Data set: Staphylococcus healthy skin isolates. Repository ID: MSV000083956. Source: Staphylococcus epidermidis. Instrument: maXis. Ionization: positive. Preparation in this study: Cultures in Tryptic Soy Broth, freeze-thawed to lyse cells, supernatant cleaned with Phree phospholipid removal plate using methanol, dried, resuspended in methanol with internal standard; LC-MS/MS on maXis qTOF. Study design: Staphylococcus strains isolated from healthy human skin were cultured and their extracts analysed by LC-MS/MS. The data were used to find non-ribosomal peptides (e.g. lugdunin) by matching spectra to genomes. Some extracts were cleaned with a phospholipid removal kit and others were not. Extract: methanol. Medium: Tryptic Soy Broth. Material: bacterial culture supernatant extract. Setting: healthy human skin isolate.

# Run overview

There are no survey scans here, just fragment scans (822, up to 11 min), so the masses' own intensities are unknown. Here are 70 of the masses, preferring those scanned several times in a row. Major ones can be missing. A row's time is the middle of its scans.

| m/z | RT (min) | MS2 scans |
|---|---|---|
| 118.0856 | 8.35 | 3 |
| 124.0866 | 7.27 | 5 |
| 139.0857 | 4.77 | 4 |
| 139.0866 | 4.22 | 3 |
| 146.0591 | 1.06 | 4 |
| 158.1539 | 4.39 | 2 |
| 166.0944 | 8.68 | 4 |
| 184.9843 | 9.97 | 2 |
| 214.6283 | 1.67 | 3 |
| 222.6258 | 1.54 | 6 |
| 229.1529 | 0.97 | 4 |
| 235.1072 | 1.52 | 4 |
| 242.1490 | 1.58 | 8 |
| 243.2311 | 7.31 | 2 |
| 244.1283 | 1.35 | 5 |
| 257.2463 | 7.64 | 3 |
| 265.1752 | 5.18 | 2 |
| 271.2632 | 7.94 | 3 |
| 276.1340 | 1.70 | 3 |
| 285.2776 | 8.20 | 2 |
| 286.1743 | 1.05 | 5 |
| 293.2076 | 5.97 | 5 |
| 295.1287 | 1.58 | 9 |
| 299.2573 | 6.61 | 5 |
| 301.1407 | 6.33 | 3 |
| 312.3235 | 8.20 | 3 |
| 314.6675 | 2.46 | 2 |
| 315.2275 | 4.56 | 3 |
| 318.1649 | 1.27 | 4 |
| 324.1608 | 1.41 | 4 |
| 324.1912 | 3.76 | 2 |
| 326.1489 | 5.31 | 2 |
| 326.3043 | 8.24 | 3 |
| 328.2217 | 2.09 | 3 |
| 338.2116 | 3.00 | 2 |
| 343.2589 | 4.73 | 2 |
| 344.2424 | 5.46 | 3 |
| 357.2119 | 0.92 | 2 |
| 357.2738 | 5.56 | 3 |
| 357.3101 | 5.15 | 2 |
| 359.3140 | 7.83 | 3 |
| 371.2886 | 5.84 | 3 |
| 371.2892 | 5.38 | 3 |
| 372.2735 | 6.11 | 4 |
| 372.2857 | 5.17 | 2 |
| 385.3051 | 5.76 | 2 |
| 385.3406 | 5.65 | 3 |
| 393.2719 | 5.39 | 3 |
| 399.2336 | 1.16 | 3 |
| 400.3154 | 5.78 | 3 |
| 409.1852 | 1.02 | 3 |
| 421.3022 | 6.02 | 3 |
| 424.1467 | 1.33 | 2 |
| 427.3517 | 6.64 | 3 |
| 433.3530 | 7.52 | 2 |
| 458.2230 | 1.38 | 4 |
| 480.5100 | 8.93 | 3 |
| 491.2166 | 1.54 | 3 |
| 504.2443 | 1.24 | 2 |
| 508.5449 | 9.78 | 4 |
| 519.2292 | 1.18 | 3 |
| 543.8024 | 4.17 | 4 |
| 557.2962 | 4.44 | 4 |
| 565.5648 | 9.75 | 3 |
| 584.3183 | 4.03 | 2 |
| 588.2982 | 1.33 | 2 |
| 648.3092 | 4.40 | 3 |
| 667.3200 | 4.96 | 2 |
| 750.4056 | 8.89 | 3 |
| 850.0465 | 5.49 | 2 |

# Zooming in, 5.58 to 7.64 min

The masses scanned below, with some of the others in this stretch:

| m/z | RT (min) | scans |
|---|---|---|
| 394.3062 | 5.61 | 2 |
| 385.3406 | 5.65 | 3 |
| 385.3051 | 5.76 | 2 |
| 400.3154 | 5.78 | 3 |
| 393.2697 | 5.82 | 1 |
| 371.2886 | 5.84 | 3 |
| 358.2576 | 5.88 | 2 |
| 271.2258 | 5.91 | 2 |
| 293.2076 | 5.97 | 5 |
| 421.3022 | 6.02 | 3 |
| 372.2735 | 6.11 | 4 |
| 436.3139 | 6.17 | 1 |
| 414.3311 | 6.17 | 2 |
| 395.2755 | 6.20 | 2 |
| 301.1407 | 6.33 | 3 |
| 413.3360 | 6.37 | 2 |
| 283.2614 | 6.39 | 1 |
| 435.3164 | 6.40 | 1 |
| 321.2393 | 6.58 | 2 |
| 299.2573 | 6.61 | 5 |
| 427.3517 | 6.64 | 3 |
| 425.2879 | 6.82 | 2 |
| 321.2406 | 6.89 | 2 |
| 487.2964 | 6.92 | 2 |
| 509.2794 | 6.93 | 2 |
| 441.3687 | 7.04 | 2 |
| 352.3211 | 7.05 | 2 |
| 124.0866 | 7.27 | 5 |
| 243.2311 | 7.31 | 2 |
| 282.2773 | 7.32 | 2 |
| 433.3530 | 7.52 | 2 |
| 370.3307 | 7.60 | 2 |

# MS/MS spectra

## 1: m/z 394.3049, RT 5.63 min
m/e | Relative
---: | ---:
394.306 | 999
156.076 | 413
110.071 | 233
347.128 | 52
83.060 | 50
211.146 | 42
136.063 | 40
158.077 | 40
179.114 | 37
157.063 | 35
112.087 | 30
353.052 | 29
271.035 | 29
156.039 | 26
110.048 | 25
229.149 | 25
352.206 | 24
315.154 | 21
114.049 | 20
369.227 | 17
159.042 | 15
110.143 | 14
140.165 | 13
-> Likely formula C22H39N3O3 ([M+H]+, ion C22H40N3O3+). Estimated probability 0.93.
Chance of each structure for C22H39N3O3 [M+H]+: C16:0 N-Acyl Histidine, CCCCCCCCCCCCCCCC(=O)NC(Cc1cnc[nH]1)C(=O)O: 0.31 | none of these: 0.69
Peak formulas, by exact mass: 394.306 precursor | 211.146 C16H19+ | 156.076 C6H10N3O2+ | 156.039 C5H6N3O3+ | 112.087 C5H10N3+ | 110.071 C5H8N3+ | 83.060 C4H7N2+

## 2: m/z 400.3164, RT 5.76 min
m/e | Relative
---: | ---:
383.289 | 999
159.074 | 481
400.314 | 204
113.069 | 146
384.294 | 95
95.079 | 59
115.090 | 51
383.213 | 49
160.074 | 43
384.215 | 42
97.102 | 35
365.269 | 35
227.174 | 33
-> Likely formula C21H41N3O4 ([M+H]+, ion C21H42N3O4+). Estimated probability 0.96.
Chance of each structure for C21H41N3O4 [M+H]+: Citrulline-C15:0, CCCCCCCCCCCCCCC(=O)NC(CCCNC(N)=O)C(=O)O (in silico): 0.09 | none of these: 0.91
Peak formulas, by exact mass: 400.314 precursor | 383.289 C21H39N2O4+ loss of NH3 | 159.074 C6H11N2O3+ | 113.069 C5H9N2O+

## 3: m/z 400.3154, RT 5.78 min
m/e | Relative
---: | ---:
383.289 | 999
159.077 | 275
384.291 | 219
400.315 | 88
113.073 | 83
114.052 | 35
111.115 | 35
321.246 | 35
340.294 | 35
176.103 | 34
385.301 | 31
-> Likely formula C21H41N3O4 ([M+H]+, ion C21H42N3O4+). Estimated probability 0.97.
Chance of each structure for C21H41N3O4 [M+H]+: Citrulline-C15:0, CCCCCCCCCCCCCCC(=O)NC(CCCNC(N)=O)C(=O)O (in silico): 0.09 | none of these: 0.91
Peak formulas, by exact mass: 400.315 precursor | 383.289 C21H39N2O4+ loss of NH3 | 159.077 C6H11N2O3+

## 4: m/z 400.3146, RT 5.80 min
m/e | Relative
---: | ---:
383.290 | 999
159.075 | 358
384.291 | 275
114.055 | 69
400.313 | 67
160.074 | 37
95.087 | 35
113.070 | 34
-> Likely formula C21H41N3O4 ([M+H]+, ion C21H42N3O4+). Estimated probability 0.97.
Chance of each structure for C21H41N3O4 [M+H]+: Citrulline-C15:0, CCCCCCCCCCCCCCC(=O)NC(CCCNC(N)=O)C(=O)O (in silico): 0.09 | none of these: 0.91
Peak formulas, by exact mass: 400.313 precursor | 383.290 C21H39N2O4+ loss of NH3 | 159.075 C6H11N2O3+ | 114.055 C5H8NO2+

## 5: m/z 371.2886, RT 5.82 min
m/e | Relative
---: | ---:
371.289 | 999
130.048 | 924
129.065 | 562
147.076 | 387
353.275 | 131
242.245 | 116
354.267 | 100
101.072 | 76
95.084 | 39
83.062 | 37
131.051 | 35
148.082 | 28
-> Likely formula C20H38N2O4 ([M+H]+, ion C20H39N2O4+). Estimated probability 0.97.
Chance of each structure for C20H38N2O4 [M+H]+: 5-amino-5-oxo-2-(pentadecanoylamino)pentanoic acid, CCCCCCCCCCCCCCC(=O)NC(CCC(N)=O)C(=O)O (in silico): 0.09 | none of these: 0.91
Peak formulas, by exact mass: 371.289 precursor | 354.267 C20H36NO4+ loss of NH3 | 242.245 C15H32NO+ loss of C5H7NO3 | 147.076 C5H11N2O3+ | 130.048 C5H8NO3+ | 129.065 C5H9N2O2+ | 101.072 C4H9N2O+ | 95.084 C7H11+ | 83.062 C4H7N2+

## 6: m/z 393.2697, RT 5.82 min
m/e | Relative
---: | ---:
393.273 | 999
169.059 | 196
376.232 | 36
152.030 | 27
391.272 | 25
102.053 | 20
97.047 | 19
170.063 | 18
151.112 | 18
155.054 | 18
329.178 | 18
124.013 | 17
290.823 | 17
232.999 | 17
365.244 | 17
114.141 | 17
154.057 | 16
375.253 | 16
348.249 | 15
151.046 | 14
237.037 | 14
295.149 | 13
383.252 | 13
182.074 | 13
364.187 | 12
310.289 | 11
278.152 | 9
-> Comes out with scan 5, and together they fit one molecule, C20H38N2O4, as [M+H]+ there and [M+Na]+ here. So this ion is probably C20H38N2NaO4+.
Peak formulas, by exact mass: 393.273 precursor | 365.244 C18H34N2NaO4+ loss of C2H4 | 348.249 C19H35NNaO3+ loss of CH3NO | 152.030 C5H7NNaO3+ | 151.112 C10H15O+ | 151.046 C5H8N2NaO2+

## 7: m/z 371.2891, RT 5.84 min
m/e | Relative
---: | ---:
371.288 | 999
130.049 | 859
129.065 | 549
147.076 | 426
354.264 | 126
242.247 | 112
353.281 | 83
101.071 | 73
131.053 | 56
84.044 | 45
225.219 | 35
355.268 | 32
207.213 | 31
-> Likely formula C20H38N2O4 ([M+H]+, ion C20H39N2O4+). Estimated probability 0.98.
Chance of each structure for C20H38N2O4 [M+H]+: 5-amino-5-oxo-2-(pentadecanoylamino)pentanoic acid, CCCCCCCCCCCCCCC(=O)NC(CCC(N)=O)C(=O)O (in silico): 0.09 | none of these: 0.91
Peak formulas, by exact mass: 371.288 precursor | 354.264 C20H36NO4+ loss of NH3 | 353.281 C20H37N2O3+ loss of H2O | 242.247 C15H32NO+ loss of C5H7NO3 | 225.219 C15H29O+ loss of C5H10N2O3 | 147.076 C5H11N2O3+ | 130.049 C5H8NO3+ | 129.065 C5H9N2O2+ | 101.071 C4H9N2O+ | 84.044 C4H6NO+

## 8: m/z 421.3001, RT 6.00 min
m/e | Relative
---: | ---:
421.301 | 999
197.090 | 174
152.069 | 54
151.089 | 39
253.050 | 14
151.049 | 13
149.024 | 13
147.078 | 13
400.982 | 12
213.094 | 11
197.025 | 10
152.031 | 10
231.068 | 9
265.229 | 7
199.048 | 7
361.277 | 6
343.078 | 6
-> Likely formula C22H42N2O4 ([M+Na]+, ion C22H42N2NaO4+). Another ion of the same compound would help confirm this. Estimated probability 0.92.
Peak formulas, by exact mass: 421.301 precursor | 265.229 C16H29N2O+ loss of C6H13NaO3 | 152.031 C5H7NNaO3+ | 149.024 C8H5O3+

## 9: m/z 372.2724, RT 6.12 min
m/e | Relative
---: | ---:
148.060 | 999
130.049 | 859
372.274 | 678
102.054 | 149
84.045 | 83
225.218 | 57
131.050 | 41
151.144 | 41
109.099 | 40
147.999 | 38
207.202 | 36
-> Likely formula C20H37NO5 ([M+H]+, ion C20H38NO5+). Estimated probability 0.96.
Chance of each structure for C20H37NO5 [M+H]+: 2-(pentadecanoylamino)pentanedioic acid, CCCCCCCCCCCCCCC(=O)NC(CCC(=O)O)C(=O)O (in silico): 0.10 | none of these: 0.90
Peak formulas, by exact mass: 372.274 precursor | 148.060 C5H10NO4+ | 130.049 C5H8NO3+ | 109.099 C8H13+ | 102.054 C4H8NO2+ | 84.045 C4H6NO+

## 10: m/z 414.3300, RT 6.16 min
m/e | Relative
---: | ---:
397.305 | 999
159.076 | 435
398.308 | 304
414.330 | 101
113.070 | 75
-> Likely formula C22H43N3O4 ([M+H]+, ion C22H44N3O4+). Estimated probability 0.98.
Chance of each structure for C22H43N3O4 [M+H]+: Citrulline-C16:0, CCCCCCCCCCCCCCCC(=O)NC(CCCNC(N)=O)C(=O)O (in silico): 0.17 | none of these: 0.83
Peak formulas, by exact mass: 414.330 precursor | 397.305 C22H41N2O4+ loss of NH3 | 159.076 C6H11N2O3+ | 113.070 C5H9N2O+

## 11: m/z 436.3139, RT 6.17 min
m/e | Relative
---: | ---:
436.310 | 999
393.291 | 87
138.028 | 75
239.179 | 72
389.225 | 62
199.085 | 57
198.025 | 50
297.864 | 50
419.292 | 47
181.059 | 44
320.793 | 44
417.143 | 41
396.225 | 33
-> Comes out with scan 10, and the two masses fit one molecule, C22H43N3O4, as [M+H]+ there and [M+Na]+ here. So this ion is probably C22H43N3NaO4+.
Peak formulas, by exact mass: 436.310 precursor | 419.292 C22H40N2NaO4+ loss of NH3

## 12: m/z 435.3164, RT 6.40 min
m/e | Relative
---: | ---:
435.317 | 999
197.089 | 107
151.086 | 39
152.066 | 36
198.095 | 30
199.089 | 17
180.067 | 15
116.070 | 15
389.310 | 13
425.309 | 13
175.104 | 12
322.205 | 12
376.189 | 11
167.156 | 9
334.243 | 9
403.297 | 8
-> Likely formula C23H44N2O4 ([M+Na]+, ion C23H44N2NaO4+). Estimated probability 0.93. Class: Carboxylic acids and derivatives. Another ion of the same compound would help confirm this.
Peak formulas, by exact mass: 435.317 precursor | 403.297 C22H40N2NaO3+ loss of CH4O | 389.310 C22H42N2NaO2+ loss of CH2O2 | 197.089 C7H14N2NaO3+ | 167.156 C10H19N2+ | 152.066 C6H11NNaO2+ | 151.086 C8H11N2O+ | 116.070 C5H10NO2+

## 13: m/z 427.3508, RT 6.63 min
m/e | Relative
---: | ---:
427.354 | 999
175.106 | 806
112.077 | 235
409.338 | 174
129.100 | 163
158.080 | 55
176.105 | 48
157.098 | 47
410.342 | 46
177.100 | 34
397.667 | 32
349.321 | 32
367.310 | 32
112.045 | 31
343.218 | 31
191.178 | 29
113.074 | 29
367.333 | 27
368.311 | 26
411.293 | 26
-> Likely formula C24H46N2O4 ([M+H]+, ion C24H47N2O4+). Estimated probability 0.93. Class: Carboxylic acids and derivatives.
Chance of each structure for C24H46N2O4 [M+H]+: CCCCCCCCCCCCCCCCC(=O)NC(CCCNC(C)=O)C(=O)O (in silico): 0.16 | CCCCCCCCCCCCCCCCC(=O)NCCCC(NC(C)=O)C(=O)O (in silico): 0.07 | none of these: 0.77
Peak formulas, by exact mass: 427.354 precursor | 409.338 C24H45N2O3+ loss of H2O | 176.105 C11H14NO+ | 175.106 C7H15N2O3+ | 158.080 C7H12NO3+ | 157.098 C7H13N2O2+ | 112.077 C6H10NO+

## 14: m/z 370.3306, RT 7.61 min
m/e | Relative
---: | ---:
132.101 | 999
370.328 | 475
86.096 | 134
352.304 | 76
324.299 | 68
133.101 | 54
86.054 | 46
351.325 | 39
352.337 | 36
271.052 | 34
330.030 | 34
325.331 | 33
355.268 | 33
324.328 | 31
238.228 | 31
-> Likely formula C22H43NO3 ([M+H]+, ion C22H44NO3+). Estimated probability 0.93.
Chance of each structure for C22H43NO3 [M+H]+: Leu-C16:0, CCCCCCCCCCCCCCCC(=O)NC(CC(C)C)C(=O)O: 0.38 | N-Palmitoyl isoleucine, CCCCCCCCCCCCCCCC(=O)NC(C(=O)O)C(C)CC: 0.15 | none of these: 0.47
Peak formulas, by exact mass: 370.328 precursor | 133.101 C10H13+ | 132.101 C6H14NO2+ | 86.096 C5H12N+

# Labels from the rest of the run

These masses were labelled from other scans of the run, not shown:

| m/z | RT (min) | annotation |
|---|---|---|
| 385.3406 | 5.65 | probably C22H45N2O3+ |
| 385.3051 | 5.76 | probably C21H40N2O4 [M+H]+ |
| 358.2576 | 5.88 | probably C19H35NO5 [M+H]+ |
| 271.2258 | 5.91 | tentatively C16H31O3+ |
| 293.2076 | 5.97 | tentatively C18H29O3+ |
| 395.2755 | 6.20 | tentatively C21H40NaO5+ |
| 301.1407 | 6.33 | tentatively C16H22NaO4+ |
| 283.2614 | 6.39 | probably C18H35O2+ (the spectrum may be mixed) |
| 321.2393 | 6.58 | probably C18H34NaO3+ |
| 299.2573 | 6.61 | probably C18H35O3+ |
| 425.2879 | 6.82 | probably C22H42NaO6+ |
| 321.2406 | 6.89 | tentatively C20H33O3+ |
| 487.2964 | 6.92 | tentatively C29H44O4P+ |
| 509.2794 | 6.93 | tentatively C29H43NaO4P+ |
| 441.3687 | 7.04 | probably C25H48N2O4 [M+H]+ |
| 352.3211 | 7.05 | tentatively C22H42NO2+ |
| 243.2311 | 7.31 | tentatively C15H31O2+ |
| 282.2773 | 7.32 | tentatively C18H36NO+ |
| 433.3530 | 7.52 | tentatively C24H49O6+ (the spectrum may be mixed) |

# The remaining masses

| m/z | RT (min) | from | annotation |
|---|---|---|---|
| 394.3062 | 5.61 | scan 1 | probably C22H39N3O3 [M+H]+ |
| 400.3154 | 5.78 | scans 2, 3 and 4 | probably C21H41N3O4 [M+H]+ |
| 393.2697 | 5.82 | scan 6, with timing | probably [M+Na]+ of the molecule that gives 371.2886 (C20H38N2O4) |
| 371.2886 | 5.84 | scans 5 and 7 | probably C20H38N2O4 [M+H]+ |
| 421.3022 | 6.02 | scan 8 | probably C22H42N2O4 [M+Na]+ |
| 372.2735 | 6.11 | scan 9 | probably C20H37NO5 [M+H]+ |
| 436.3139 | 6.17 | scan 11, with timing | probably [M+Na]+ of the molecule that gives 414.3311 (C22H43N3O4) |
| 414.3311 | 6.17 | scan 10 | probably C22H43N3O4 [M+H]+ |
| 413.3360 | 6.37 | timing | probably [M+H]+ of the molecule that gives 435.3164 (C23H44N2O4) |
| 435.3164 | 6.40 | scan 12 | probably C23H44N2O4 [M+Na]+ |
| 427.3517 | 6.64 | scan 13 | probably C24H46N2O4 [M+H]+ |
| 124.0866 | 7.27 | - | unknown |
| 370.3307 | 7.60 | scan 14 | probably C22H43NO3 [M+H]+ |

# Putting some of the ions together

- At 5.84 min, 2 masses probably come from one molecule, C20H38N2O4: 371.2886 [M+H]+ and 393.2697 [M+Na]+.
- At 6.17 min, 2 masses probably come from one molecule, C22H43N3O4: 414.3311 [M+H]+ and 436.3139 [M+Na]+.
- At 6.40 min, 2 masses probably come from one molecule, C23H44N2O4: 435.3164 [M+Na]+ and 413.3360 [M+H]+.